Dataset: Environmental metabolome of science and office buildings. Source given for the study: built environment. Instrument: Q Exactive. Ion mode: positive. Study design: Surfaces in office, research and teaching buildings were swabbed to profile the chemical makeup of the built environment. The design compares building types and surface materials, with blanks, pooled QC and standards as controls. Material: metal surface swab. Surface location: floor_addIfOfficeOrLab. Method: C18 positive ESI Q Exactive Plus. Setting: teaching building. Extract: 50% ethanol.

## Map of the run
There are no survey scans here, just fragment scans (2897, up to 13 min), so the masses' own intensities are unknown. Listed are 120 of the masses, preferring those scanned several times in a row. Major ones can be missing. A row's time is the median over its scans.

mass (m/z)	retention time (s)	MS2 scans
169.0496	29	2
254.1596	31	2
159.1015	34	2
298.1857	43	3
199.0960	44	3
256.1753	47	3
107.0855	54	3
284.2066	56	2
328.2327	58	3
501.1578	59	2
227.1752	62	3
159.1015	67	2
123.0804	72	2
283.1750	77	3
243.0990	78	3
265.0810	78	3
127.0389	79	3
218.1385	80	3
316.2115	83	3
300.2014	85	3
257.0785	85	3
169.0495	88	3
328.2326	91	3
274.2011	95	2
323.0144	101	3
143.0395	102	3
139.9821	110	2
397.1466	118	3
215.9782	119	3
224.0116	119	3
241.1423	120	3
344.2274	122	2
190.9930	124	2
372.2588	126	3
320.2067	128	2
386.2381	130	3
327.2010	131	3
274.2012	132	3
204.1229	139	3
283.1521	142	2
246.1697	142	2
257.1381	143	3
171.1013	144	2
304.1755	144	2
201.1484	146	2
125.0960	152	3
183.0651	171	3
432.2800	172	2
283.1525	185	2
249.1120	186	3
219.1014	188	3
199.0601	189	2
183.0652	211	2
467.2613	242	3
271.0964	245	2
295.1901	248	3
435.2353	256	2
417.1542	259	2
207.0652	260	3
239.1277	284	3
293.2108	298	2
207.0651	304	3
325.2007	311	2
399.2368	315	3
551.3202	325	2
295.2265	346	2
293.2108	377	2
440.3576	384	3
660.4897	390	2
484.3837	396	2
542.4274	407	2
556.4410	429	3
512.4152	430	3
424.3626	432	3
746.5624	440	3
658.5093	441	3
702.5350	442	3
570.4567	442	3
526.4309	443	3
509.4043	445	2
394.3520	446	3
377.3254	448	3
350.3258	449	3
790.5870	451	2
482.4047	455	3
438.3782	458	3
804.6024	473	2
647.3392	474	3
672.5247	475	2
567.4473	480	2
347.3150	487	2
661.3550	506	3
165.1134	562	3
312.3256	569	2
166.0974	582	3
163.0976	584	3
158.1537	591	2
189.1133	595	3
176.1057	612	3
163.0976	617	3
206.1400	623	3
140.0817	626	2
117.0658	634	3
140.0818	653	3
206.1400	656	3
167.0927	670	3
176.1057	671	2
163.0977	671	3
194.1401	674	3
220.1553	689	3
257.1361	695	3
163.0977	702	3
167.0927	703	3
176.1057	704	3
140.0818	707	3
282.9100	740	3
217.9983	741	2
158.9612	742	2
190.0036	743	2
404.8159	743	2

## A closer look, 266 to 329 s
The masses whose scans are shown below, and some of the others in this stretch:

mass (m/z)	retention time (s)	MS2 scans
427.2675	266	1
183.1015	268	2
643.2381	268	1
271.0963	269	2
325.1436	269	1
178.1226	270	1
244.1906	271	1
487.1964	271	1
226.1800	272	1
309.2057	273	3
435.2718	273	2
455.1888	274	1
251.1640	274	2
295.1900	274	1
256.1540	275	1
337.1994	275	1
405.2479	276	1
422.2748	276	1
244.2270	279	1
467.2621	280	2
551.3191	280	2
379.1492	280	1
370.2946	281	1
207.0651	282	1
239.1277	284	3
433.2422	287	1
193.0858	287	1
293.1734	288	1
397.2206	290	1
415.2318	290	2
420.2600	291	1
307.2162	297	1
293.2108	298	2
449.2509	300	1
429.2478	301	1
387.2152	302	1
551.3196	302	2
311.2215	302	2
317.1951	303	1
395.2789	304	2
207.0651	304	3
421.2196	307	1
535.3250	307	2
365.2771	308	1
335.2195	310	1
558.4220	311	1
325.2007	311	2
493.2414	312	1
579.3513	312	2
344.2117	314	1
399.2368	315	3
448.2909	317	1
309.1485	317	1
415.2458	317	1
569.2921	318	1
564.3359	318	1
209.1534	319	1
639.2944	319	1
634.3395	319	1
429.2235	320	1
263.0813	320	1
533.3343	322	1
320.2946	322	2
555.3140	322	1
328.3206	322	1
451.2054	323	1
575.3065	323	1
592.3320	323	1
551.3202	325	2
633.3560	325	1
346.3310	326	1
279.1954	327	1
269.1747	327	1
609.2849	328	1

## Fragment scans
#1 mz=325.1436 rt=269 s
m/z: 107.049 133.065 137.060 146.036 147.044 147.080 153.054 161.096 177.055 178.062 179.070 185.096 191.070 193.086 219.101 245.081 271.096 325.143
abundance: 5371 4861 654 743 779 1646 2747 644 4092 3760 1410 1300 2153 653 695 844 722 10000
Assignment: Composition C20H21O4+; not identified further.
Peaks:
  107.049 C7H7O+
  133.065 C9H9O+
  137.060 C8H9O2+
  146.036 C9H6O2+•
  147.044 C9H7O2+
  147.080 C10H11O+
  153.054 C8H9O3+
  161.096 C11H13O+
  177.055 C10H9O3+
  178.062 C10H10O3+•
  179.070 C10H11O3+
  185.096 C13H13O+
  191.070 C11H11O3+
  193.086 C11H13O3+
  219.101 C13H15O3+
  245.081 C14H13O4+ loss of C6H8
  271.096 C16H15O4+ loss of C4H6
  325.143 C20H21O4+ precursor

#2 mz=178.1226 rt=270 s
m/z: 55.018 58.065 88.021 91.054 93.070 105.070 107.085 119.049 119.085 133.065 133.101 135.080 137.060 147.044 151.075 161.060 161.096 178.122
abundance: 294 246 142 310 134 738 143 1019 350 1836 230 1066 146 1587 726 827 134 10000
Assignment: Composition C11H16NO+; not identified further.
Peaks:
  55.018 C3H3O+
  58.065 C3H8N+
  91.054 C7H7+ loss of C4H9NO
  93.070 C7H9+ loss of C4H7NO
  105.070 C8H9+ loss of C3H7NO
  107.085 C8H11+ loss of C3H5NO
  119.049 C8H7O+ loss of C3H9N
  119.085 C9H11+ loss of C2H5NO
  133.065 C9H9O+ loss of C2H7N
  133.101 C10H13+ loss of CH3NO
  135.080 C9H11O+ loss of C2H5N
  161.096 C11H13O+ loss of NH3
  178.122 C11H16NO+ precursor

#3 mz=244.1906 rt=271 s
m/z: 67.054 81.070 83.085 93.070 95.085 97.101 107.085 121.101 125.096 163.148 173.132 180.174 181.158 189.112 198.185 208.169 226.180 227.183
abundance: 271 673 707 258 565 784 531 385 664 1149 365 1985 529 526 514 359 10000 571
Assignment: Likely formula C13H25NO3 ([M+H]+, ion C13H26NO3+). Likely class: Fatty Acyls.
Peaks:
  81.070 C6H9+
  83.085 C6H11+
  95.085 C7H11+
  97.101 C7H13+
  107.085 C8H11+
  125.096 C8H13O+
  163.148 C12H19+
  180.174 C12H22N+ loss of CH2O2 + H2O
  181.158 C12H21O+ loss of CH5NO2
  198.185 C12H24NO+ loss of CH2O2
  226.180 C13H24NO2+ loss of H2O
Candidates for C13H25NO3 [M+H]+, with the chance of each:
  13-amino-13-oxotridecanoic acid, NC(=O)CCCCCCCCCCCC(=O)O (in silico): 0.21
  other: 0.79

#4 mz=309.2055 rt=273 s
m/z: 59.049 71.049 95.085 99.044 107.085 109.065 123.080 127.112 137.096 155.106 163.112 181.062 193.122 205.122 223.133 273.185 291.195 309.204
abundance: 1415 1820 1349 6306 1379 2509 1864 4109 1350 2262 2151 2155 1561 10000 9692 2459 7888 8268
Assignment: Composition C18H29O4+; not identified further.
Peaks:
  59.049 C3H7O+
  71.049 C4H7O+
  95.085 C7H11+
  99.044 C5H7O2+
  107.085 C8H11+
  109.065 C7H9O+
  123.080 C8H11O+
  127.112 C8H15O+
  137.096 C9H13O+
  155.106 C9H15O2+
  163.112 C11H15O+
  193.122 C12H17O2+
  205.122 C13H17O2+
  223.133 C13H19O3+ loss of C5H10O
  273.185 C18H25O2+ loss of 2 H2O
  291.195 C18H27O3+ loss of H2O
  309.204 C18H29O4+ precursor

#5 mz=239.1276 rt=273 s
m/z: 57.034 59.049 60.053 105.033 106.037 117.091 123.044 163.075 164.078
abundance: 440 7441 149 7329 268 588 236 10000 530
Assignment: Likely formula C13H18O4 ([M+H]+, ion C13H19O4+). Likely class: Benzene and substituted derivatives.
Peaks:
  57.034 C3H5O+
  59.049 C3H7O+
  105.033 C7H5O+
  117.091 C6H13O2+
  163.075 C10H11O2+ loss of C3H8O2
Candidates for C13H18O4 [M+H]+, with the chance of each:
  1-(1-hydroxypropan-2-yloxy)propan-2-yl benzoate, CC(CO)OCC(C)OC(=O)c1ccccc1: 0.05
  3-(3-hydroxypropoxy)propyl benzoate, O=C(OCCCOCCCO)c1ccccc1: 0.04
  1-(2-hydroxypropoxy)propan-2-yl benzoate, CC(O)COCC(C)OC(=O)c1ccccc1: 0.03
  other: 0.88

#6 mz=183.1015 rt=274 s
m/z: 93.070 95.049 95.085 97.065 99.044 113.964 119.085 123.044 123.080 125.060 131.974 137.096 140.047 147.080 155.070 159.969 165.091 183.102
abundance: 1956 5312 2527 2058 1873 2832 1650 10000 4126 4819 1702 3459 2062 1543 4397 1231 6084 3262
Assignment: Composition C10H15O3+; not identified further.
Peaks:
  93.070 C7H9+ loss of C3H6O3
  95.049 C6H7O+ loss of C4H8O2
  95.085 C7H11+ loss of C3H4O3
  97.065 C6H9O+ loss of C4H6O2
  99.044 C5H7O2+ loss of C5H8O
  119.085 C9H11+ loss of CH2O2 + H2O
  123.044 C7H7O2+ loss of C3H8O
  123.080 C8H11O+ loss of C2H4O2
  125.060 C7H9O2+ loss of C3H6O
  137.096 C9H13O+ loss of CH2O2
  140.047 C7H8O3+•
  147.080 C10H11O+ loss of 2 H2O
  155.070 C8H11O3+ loss of C2H4
  165.091 C10H13O2+ loss of H2O
  183.102 C10H15O3+ precursor

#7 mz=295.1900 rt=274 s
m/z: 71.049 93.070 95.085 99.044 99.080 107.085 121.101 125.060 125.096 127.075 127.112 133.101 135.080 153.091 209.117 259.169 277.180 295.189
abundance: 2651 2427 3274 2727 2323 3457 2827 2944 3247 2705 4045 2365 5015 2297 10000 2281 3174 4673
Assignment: Likely formula C17H26O4 ([M+H]+, ion C17H27O4+).
Peaks:
  71.049 C4H7O+
  93.070 C7H9+
  95.085 C7H11+
  99.044 C5H7O2+
  99.080 C6H11O+
  107.085 C8H11+
  121.101 C9H13+
  125.060 C7H9O2+
  125.096 C8H13O+
  127.075 C7H11O2+
  127.112 C8H15O+
  133.101 C10H13+
  135.080 C9H11O+
  153.091 C9H13O2+
  209.117 C12H17O3+ loss of C5H10O
  259.169 C17H23O2+ loss of 2 H2O
  277.180 C17H25O3+ loss of H2O
  295.189 C17H27O4+ precursor

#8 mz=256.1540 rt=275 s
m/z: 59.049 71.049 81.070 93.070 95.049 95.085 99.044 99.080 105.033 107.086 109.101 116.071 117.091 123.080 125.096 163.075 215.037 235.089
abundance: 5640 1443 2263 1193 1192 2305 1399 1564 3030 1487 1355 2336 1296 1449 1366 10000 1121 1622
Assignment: Composition C13H22NO4+; not identified further. Likely class: Benzene and substituted derivatives.
Peaks:
  59.049 C3H7O+
  71.049 C4H7O+
  81.070 C6H9+
  93.070 C7H9+
  95.049 C6H7O+
  95.085 C7H11+
  99.044 C5H7O2+
  99.080 C6H11O+
  105.033 C7H5O+
  107.086 C8H11+
  109.101 C8H13+
  117.091 C6H13O2+
  123.080 C8H11O+
  125.096 C8H13O+
  163.075 C10H11O2+

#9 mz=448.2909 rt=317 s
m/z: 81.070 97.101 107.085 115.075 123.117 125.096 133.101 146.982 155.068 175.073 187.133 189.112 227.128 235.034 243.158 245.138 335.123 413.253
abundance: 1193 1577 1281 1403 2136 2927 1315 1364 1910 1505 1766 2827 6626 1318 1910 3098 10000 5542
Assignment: Composition C22H42NO8+; not identified further. This scan alone may not settle the call.
Peaks:
  81.070 C6H9+
  97.101 C7H13+
  107.085 C8H11+
  115.075 C6H11O2+
  123.117 C9H15+
  125.096 C8H13O+
  133.101 C10H13+
  187.133 C10H19O3+
  189.112 C9H17O4+
  227.128 C12H19O4+
  243.158 C13H23O4+
  245.138 C12H21O5+
  413.253 C22H37O7+ loss of H2O + NH3

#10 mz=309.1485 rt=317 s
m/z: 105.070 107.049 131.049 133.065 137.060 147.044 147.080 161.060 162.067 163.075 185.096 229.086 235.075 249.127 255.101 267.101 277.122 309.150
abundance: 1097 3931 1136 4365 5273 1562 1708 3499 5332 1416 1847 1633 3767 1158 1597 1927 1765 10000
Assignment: Losses from the precursor: CH4O to 277.122, C3H6 to 267.101, C2H4O2 to 249.127. Formula candidates: C20H21O3+ 0.89. Under C20H21O3+: assigned product ions: 277.122 C19H17O2+, 267.101 C17H15O3+, 255.101 C16H15O3+, 249.127 C18H17O+, 235.075 C16H11O2+, 229.086 C14H13O3+, 185.096 C13H13O+, 163.075 C10H11O2+, 161.060 C10H9O2+, 147.080 C10H11O+, 147.044 C9H7O2+, 137.060 C8H9O2+, 133.065 C9H9O+, 131.049 C9H7O+, 107.049 C7H7O+, 105.070 C8H9+. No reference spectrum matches.

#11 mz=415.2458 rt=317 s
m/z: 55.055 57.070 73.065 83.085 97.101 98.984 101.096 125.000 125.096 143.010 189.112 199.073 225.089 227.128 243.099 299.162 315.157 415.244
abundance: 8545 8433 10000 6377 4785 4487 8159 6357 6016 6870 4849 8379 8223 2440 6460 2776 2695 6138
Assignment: Likely formula C18H39O8P ([M+H]+, ion C18H40O8P+). Likely class: Organic phosphoric acids and derivatives.
Peaks:
  55.055 C4H7+
  57.070 C4H9+
  73.065 C4H9O+
  83.085 C6H11+
  97.101 C7H13+
  98.984 H4O4P+
  101.096 C6H13O+
  125.000 C2H6O4P+
  125.096 C8H13O+
  143.010 C2H8O5P+
  189.112 C9H17O4+
  199.073 C6H16O5P+
  225.089 C8H18O5P+
  227.128 C12H19O4+
  243.099 C8H20O6P+
  299.162 C12H28O6P+
  315.157 C12H28O7P+
  415.244 C18H40O8P+ precursor
Candidates for C18H39O8P [M+H]+, with the chance of each:
  bis(2-butoxyethyl) 2-(4-hydroxybutoxy)ethyl phosphate, CCCCOCCOP(=O)(OCCOCCCC)OCCOCCCCO: 0.10
  bis(2-butoxyethyl) 2-(3-hydroxybutoxy)ethyl phosphate, CCCCOCCOP(=O)(OCCOCCCC)OCCOCCC(C)O: 0.08
  other: 0.82

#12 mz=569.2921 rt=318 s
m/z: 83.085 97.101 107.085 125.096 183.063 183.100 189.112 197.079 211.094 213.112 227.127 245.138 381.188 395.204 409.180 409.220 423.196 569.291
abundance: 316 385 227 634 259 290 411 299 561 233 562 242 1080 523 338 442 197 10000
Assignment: Ion formula probably C27H46NaO11+.
Peaks:
  83.085 C6H11+
  97.101 C7H13+
  107.085 C8H11+
  125.096 C8H13O+
  183.063 C7H12NaO4+
  183.100 C8H16NaO3+
  189.112 C9H17O4+
  197.079 C8H14NaO4+
  211.094 C9H16NaO4+
  213.112 C11H17O4+
  227.127 C12H19O4+
  245.138 C12H21O5+
  381.188 C18H30NaO7+
  395.204 C19H32NaO7+
  409.220 C20H34NaO7+
  569.291 C27H46NaO11+ precursor

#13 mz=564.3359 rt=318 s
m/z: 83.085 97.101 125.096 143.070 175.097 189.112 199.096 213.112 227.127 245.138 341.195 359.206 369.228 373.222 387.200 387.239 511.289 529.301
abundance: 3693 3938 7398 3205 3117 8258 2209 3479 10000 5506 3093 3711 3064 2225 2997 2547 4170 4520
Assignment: Ion formula probably C27H50NO11+.
Peaks:
  83.085 C6H11+
  97.101 C7H13+
  125.096 C8H13O+
  143.070 C7H11O3+
  175.097 C8H15O4+
  189.112 C9H17O4+
  199.096 C10H15O4+
  213.112 C11H17O4+
  227.127 C12H19O4+
  245.138 C12H21O5+
  341.195 C18H29O6+
  359.206 C18H31O7+
  369.228 C20H33O6+
  373.222 C19H33O7+
  387.200 C19H31O8+
  511.289 C27H43O9+ loss of 2 H2O + NH3
  529.301 C27H45O10+ loss of H2O + NH3

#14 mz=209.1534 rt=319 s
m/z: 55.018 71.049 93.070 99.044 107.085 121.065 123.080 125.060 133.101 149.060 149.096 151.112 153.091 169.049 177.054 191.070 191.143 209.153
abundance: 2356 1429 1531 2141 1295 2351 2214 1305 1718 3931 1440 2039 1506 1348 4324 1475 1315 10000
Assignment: Likely formula C13H20O2 ([M+H]+, ion C13H21O2+).
Peaks:
  55.018 C3H3O+
  71.049 C4H7O+
  93.070 C7H9+
  99.044 C5H7O2+
  107.085 C8H11+
  121.065 C8H9O+ loss of C5H12O
  123.080 C8H11O+ loss of C5H10O
  125.060 C7H9O2+ loss of C6H12
  133.101 C10H13+ loss of C3H8O2
  149.096 C10H13O+ loss of C3H8O
  151.112 C10H15O+ loss of C3H6O
  153.091 C9H13O2+ loss of C4H8
  191.143 C13H19O+ loss of H2O
  209.153 C13H21O2+ precursor

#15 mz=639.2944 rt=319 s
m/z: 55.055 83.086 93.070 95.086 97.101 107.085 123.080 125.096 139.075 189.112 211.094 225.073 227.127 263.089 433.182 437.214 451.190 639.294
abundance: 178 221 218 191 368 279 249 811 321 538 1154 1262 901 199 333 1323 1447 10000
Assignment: Small ions: 139.075 C8H11O2+, 125.096 C8H13O+, 123.080 C8H11O+, 107.085 C8H11+, 97.101 C7H13+, 95.086 C7H11+, 93.070 C7H9+, 83.086 C6H11+, 55.055 C4H7+. No formula scored well. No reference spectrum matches.

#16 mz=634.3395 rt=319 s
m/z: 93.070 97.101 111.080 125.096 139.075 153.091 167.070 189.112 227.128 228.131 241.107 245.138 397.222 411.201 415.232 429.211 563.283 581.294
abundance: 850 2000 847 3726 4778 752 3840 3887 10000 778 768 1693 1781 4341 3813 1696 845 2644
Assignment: Ion formula probably C30H52NO13+.
Peaks:
  93.070 C7H9+
  97.101 C7H13+
  111.080 C7H11O+
  125.096 C8H13O+
  139.075 C8H11O2+
  153.091 C9H13O2+
  167.070 C9H11O3+
  189.112 C9H17O4+
  227.128 C12H19O4+
  241.107 C12H17O5+
  245.138 C12H21O5+
  397.222 C21H33O7+
  411.201 C21H31O8+
  415.232 C21H35O8+
  429.211 C21H33O9+
  581.294 C30H45O11+ loss of 2 H2O + NH3

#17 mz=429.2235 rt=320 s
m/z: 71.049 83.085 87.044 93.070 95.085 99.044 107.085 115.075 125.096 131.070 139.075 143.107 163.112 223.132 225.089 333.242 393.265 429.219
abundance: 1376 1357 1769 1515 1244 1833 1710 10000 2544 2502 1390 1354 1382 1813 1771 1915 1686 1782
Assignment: Ion formula probably C18H38O9P+. This scan alone may not settle the call.
Peaks:
  71.049 C4H7O+
  83.085 C6H11+
  87.044 C4H7O2+
  93.070 C7H9+
  95.085 C7H11+
  99.044 C5H7O2+
  107.085 C8H11+
  115.075 C6H11O2+
  125.096 C8H13O+
  131.070 C6H11O3+
  139.075 C8H11O2+
  143.107 C8H15O2+
  163.112 C11H15O+
  223.132 C13H19O3+
  225.089 C8H18O5P+
Candidates for C18H37O9P [M+H]+, with the chance of each:
  4-[2-[bis(2-butoxyethoxy)phosphoryloxy]ethoxy]butanoic acid, CCCCOCCOP(=O)(OCCOCCCC)OCCOCCCC(=O)O: 0.25
  other: 0.75

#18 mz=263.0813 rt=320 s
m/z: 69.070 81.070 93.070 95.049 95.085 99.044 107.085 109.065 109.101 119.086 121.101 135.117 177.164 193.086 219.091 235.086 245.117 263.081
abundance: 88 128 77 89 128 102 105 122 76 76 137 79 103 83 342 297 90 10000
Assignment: Composition C16H11N2O2+; not identified further. This scan alone may not settle the call.

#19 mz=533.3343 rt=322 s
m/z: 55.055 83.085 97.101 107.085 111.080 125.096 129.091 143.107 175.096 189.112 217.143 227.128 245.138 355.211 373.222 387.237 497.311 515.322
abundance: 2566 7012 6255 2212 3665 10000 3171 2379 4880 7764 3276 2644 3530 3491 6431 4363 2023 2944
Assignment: Ion formula probably C27H49O10+.
Peaks:
  55.055 C4H7+
  83.085 C6H11+
  97.101 C7H13+
  107.085 C8H11+
  111.080 C7H11O+
  125.096 C8H13O+
  129.091 C7H13O2+
  143.107 C8H15O2+
  175.096 C8H15O4+
  189.112 C9H17O4+
  217.143 C11H21O4+
  227.128 C12H19O4+
  245.138 C12H21O5+
  355.211 C19H31O6+
  373.222 C19H33O7+
  387.237 C20H35O7+
  497.311 C27H45O8+ loss of 2 H2O
  515.322 C27H47O9+ loss of H2O

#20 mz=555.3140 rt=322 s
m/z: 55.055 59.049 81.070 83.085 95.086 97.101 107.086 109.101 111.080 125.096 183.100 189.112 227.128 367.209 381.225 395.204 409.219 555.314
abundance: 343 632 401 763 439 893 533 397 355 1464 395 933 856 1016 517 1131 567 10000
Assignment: Ion formula probably C27H48NaO10+.
Peaks:
  55.055 C4H7+
  59.049 C3H7O+
  81.070 C6H9+
  83.085 C6H11+
  95.086 C7H11+
  97.101 C7H13+
  107.086 C8H11+
  109.101 C8H13+
  111.080 C7H11O+
  125.096 C8H13O+
  183.100 C8H16NaO3+
  189.112 C9H17O4+
  227.128 C12H19O4+
  367.209 C18H32NaO6+
  381.225 C19H34NaO6+
  395.204 C19H32NaO7+
  409.219 C20H34NaO7+
  555.314 C27H48NaO10+ precursor

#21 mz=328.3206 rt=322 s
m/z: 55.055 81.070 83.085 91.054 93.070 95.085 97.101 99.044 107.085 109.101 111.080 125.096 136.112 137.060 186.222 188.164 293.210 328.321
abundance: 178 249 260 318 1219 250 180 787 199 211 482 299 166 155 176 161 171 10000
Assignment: Ion formula probably C20H42NO2+.
Peaks:
  55.055 C4H7+
  81.070 C6H9+
  83.085 C6H11+
  91.054 C7H7+
  93.070 C7H9+
  95.085 C7H11+
  97.101 C7H13+
  99.044 C5H7O2+
  107.085 C8H11+
  109.101 C8H13+
  111.080 C7H11O+
  125.096 C8H13O+
  136.112 C9H14N+
  186.222 C12H28N+
  188.164 C10H22NO2+
  328.321 C20H42NO2+ precursor

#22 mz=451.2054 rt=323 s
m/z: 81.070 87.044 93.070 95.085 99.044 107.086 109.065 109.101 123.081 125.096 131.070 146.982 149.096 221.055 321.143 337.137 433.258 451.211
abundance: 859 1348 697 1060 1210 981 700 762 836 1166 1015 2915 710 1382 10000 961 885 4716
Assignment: Likely formula C18H37O9P ([M+Na]+, ion C18H37NaO9P+). This scan alone may not settle the call.
Peaks:
  81.070 C6H9+
  87.044 C4H7O2+
  93.070 C7H9+
  95.085 C7H11+
  99.044 C5H7O2+
  107.086 C8H11+
  109.065 C7H9O+
  109.101 C8H13+
  123.081 C8H11O+
  125.096 C8H13O+
  131.070 C6H11O3+
  146.982 C2H5NaO4P+
  149.096 C10H13O+
  221.055 C6H15NaO5P+
  321.143 C12H27NaO6P+
  451.211 C18H37NaO9P+ precursor
Candidates for C18H37O9P [M+Na]+, with the chance of each:
  4-[2-[bis(2-butoxyethoxy)phosphoryloxy]ethoxy]butanoic acid, CCCCOCCOP(=O)(OCCOCCCC)OCCOCCCC(=O)O: 0.12
  other: 0.88

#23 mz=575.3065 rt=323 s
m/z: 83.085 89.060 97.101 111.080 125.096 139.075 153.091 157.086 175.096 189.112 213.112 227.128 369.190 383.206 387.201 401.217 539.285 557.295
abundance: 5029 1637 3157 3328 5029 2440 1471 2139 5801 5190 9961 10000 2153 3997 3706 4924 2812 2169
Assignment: Ion formula probably C28H47O12+.
Peaks:
  83.085 C6H11+
  89.060 C4H9O2+
  97.101 C7H13+
  111.080 C7H11O+
  125.096 C8H13O+
  139.075 C8H11O2+
  153.091 C9H13O2+
  157.086 C8H13O3+
  175.096 C8H15O4+
  189.112 C9H17O4+
  213.112 C11H17O4+
  227.128 C12H19O4+
  369.190 C19H29O7+
  383.206 C20H31O7+
  387.201 C19H31O8+
  401.217 C20H33O8+
  539.285 C28H43O10+ loss of 2 H2O
  557.295 C28H45O11+ loss of H2O

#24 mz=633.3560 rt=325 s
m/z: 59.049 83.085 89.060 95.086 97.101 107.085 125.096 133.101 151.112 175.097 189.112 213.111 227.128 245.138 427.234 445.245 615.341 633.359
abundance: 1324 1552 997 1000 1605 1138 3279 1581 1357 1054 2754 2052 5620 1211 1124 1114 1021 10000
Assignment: Small ions: 151.112 C10H15O+, 133.101 C10H13+, 125.096 C8H13O+, 107.085 C8H11+, 97.101 C7H13+, 95.086 C7H11+, 89.060 C4H9O2+, 83.085 C6H11+, 59.049 C3H7O+. Often a marker: 89.060 (polyethylene glycol unit); isomers are possible. Formula candidates: C34H53N2O7S+ 0.23. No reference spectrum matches.

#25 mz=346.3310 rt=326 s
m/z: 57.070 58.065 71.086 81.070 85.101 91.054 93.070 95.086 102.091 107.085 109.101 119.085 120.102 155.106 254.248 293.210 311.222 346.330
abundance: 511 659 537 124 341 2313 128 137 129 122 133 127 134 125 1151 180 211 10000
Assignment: Ion formula probably C20H44NO3+. Another ion of the same compound would help confirm this.
Peaks:
  57.070 C4H9+
  58.065 C3H8N+
  71.086 C5H11+
  81.070 C6H9+
  85.101 C6H13+
  91.054 C7H7+
  93.070 C7H9+
  95.086 C7H11+
  102.091 C5H12NO+
  107.085 C8H11+
  109.101 C8H13+
  119.085 C9H11+
  120.102 C5H14NO2+
  155.106 C9H15O2+
  346.330 C20H44NO3+ precursor

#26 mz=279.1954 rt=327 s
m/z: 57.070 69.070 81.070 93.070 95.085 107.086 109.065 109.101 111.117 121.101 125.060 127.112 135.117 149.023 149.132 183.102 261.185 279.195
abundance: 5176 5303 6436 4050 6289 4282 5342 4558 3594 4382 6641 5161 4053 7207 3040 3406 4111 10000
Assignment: Likely formula C17H26O3 ([M+H]+, ion C17H27O3+).
Peaks:
  57.070 C4H9+
  69.070 C5H9+
  81.070 C6H9+
  93.070 C7H9+
  95.085 C7H11+
  107.086 C8H11+
  109.065 C7H9O+
  109.101 C8H13+
  111.117 C8H15+
  121.101 C9H13+
  125.060 C7H9O2+
  127.112 C8H15O+
  135.117 C10H15+
  149.132 C11H17+
  183.102 C10H15O3+ loss of C7H12
  261.185 C17H25O2+ loss of H2O
  279.195 C17H27O3+ precursor

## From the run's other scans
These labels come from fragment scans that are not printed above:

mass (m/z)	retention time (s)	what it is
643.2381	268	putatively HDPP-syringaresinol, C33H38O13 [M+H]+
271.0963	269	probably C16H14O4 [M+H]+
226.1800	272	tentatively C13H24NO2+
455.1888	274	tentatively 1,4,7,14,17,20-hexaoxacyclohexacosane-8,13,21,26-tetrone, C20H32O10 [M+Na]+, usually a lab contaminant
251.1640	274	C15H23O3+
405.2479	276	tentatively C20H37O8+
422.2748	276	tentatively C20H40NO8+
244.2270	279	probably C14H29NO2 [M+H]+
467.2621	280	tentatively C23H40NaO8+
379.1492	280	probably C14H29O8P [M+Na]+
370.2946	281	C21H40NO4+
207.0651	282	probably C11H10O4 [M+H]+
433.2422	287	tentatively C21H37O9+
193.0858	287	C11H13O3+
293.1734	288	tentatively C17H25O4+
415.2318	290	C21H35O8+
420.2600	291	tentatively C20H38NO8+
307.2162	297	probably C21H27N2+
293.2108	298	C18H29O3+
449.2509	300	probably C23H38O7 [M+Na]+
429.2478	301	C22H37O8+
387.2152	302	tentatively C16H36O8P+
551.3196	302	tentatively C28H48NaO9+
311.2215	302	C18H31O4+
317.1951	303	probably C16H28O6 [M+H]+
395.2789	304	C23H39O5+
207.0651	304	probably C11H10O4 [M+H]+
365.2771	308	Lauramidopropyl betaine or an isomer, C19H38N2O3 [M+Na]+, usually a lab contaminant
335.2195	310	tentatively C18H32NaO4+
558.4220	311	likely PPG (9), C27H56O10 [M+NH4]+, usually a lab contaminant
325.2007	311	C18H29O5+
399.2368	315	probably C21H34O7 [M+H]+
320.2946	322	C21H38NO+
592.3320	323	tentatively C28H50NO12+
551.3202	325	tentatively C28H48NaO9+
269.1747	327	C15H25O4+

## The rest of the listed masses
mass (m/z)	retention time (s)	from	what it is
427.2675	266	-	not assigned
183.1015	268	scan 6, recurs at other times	C10H15O3+ (perhaps background, or a peak's tail)
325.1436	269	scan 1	C20H21O4+
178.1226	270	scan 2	C11H16NO+
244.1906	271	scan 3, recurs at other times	probably C13H25NO3 [M+H]+ (perhaps background, or a peak's tail)
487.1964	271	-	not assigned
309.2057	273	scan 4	C18H29O4+
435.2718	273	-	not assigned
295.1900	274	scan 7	probably C17H26O4 [M+H]+
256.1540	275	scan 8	C13H22NO4+
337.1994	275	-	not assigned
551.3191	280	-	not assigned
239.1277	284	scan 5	probably C13H18O4 [M+H]+
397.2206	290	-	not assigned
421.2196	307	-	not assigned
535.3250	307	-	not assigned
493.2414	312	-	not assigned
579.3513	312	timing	probably [M+K]+ of the molecule that gives 558.4220 (likely PPG (9)), usually a lab contaminant
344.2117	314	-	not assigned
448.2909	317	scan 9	probably C22H42NO8+
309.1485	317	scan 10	not assigned
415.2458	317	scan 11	probably C18H39O8P [M+H]+
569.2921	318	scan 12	tentatively C27H46NaO11+
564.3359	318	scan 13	tentatively C27H50NO11+
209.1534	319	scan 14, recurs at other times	probably C13H20O2 [M+H]+ (perhaps background, or a peak's tail)
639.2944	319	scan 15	not assigned
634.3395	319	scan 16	tentatively C30H52NO13+
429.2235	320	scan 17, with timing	probably [M+H]+ of the molecule that gives 451.2054 (C18H37O9P)
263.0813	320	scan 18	probably C16H11N2O2+
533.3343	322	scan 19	tentatively C27H49O10+
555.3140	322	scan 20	tentatively C27H48NaO10+
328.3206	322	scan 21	tentatively C20H42NO2+
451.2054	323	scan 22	probably C18H37O9P [M+Na]+
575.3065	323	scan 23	tentatively C28H47O12+
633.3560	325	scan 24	not assigned
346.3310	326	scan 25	tentatively C20H44NO3+
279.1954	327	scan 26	probably C17H26O3 [M+H]+
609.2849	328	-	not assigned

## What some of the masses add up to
- At 311 s, 2 masses probably come from one molecule, likely PPG (9) (C27H56O10), usually a lab contaminant: 558.4220 [M+NH4]+ and 579.3513 [M+K]+.
- At 323 s, 2 masses probably come from one molecule, C18H37O9P: 451.2054 [M+Na]+ and 429.2235 [M+H]+.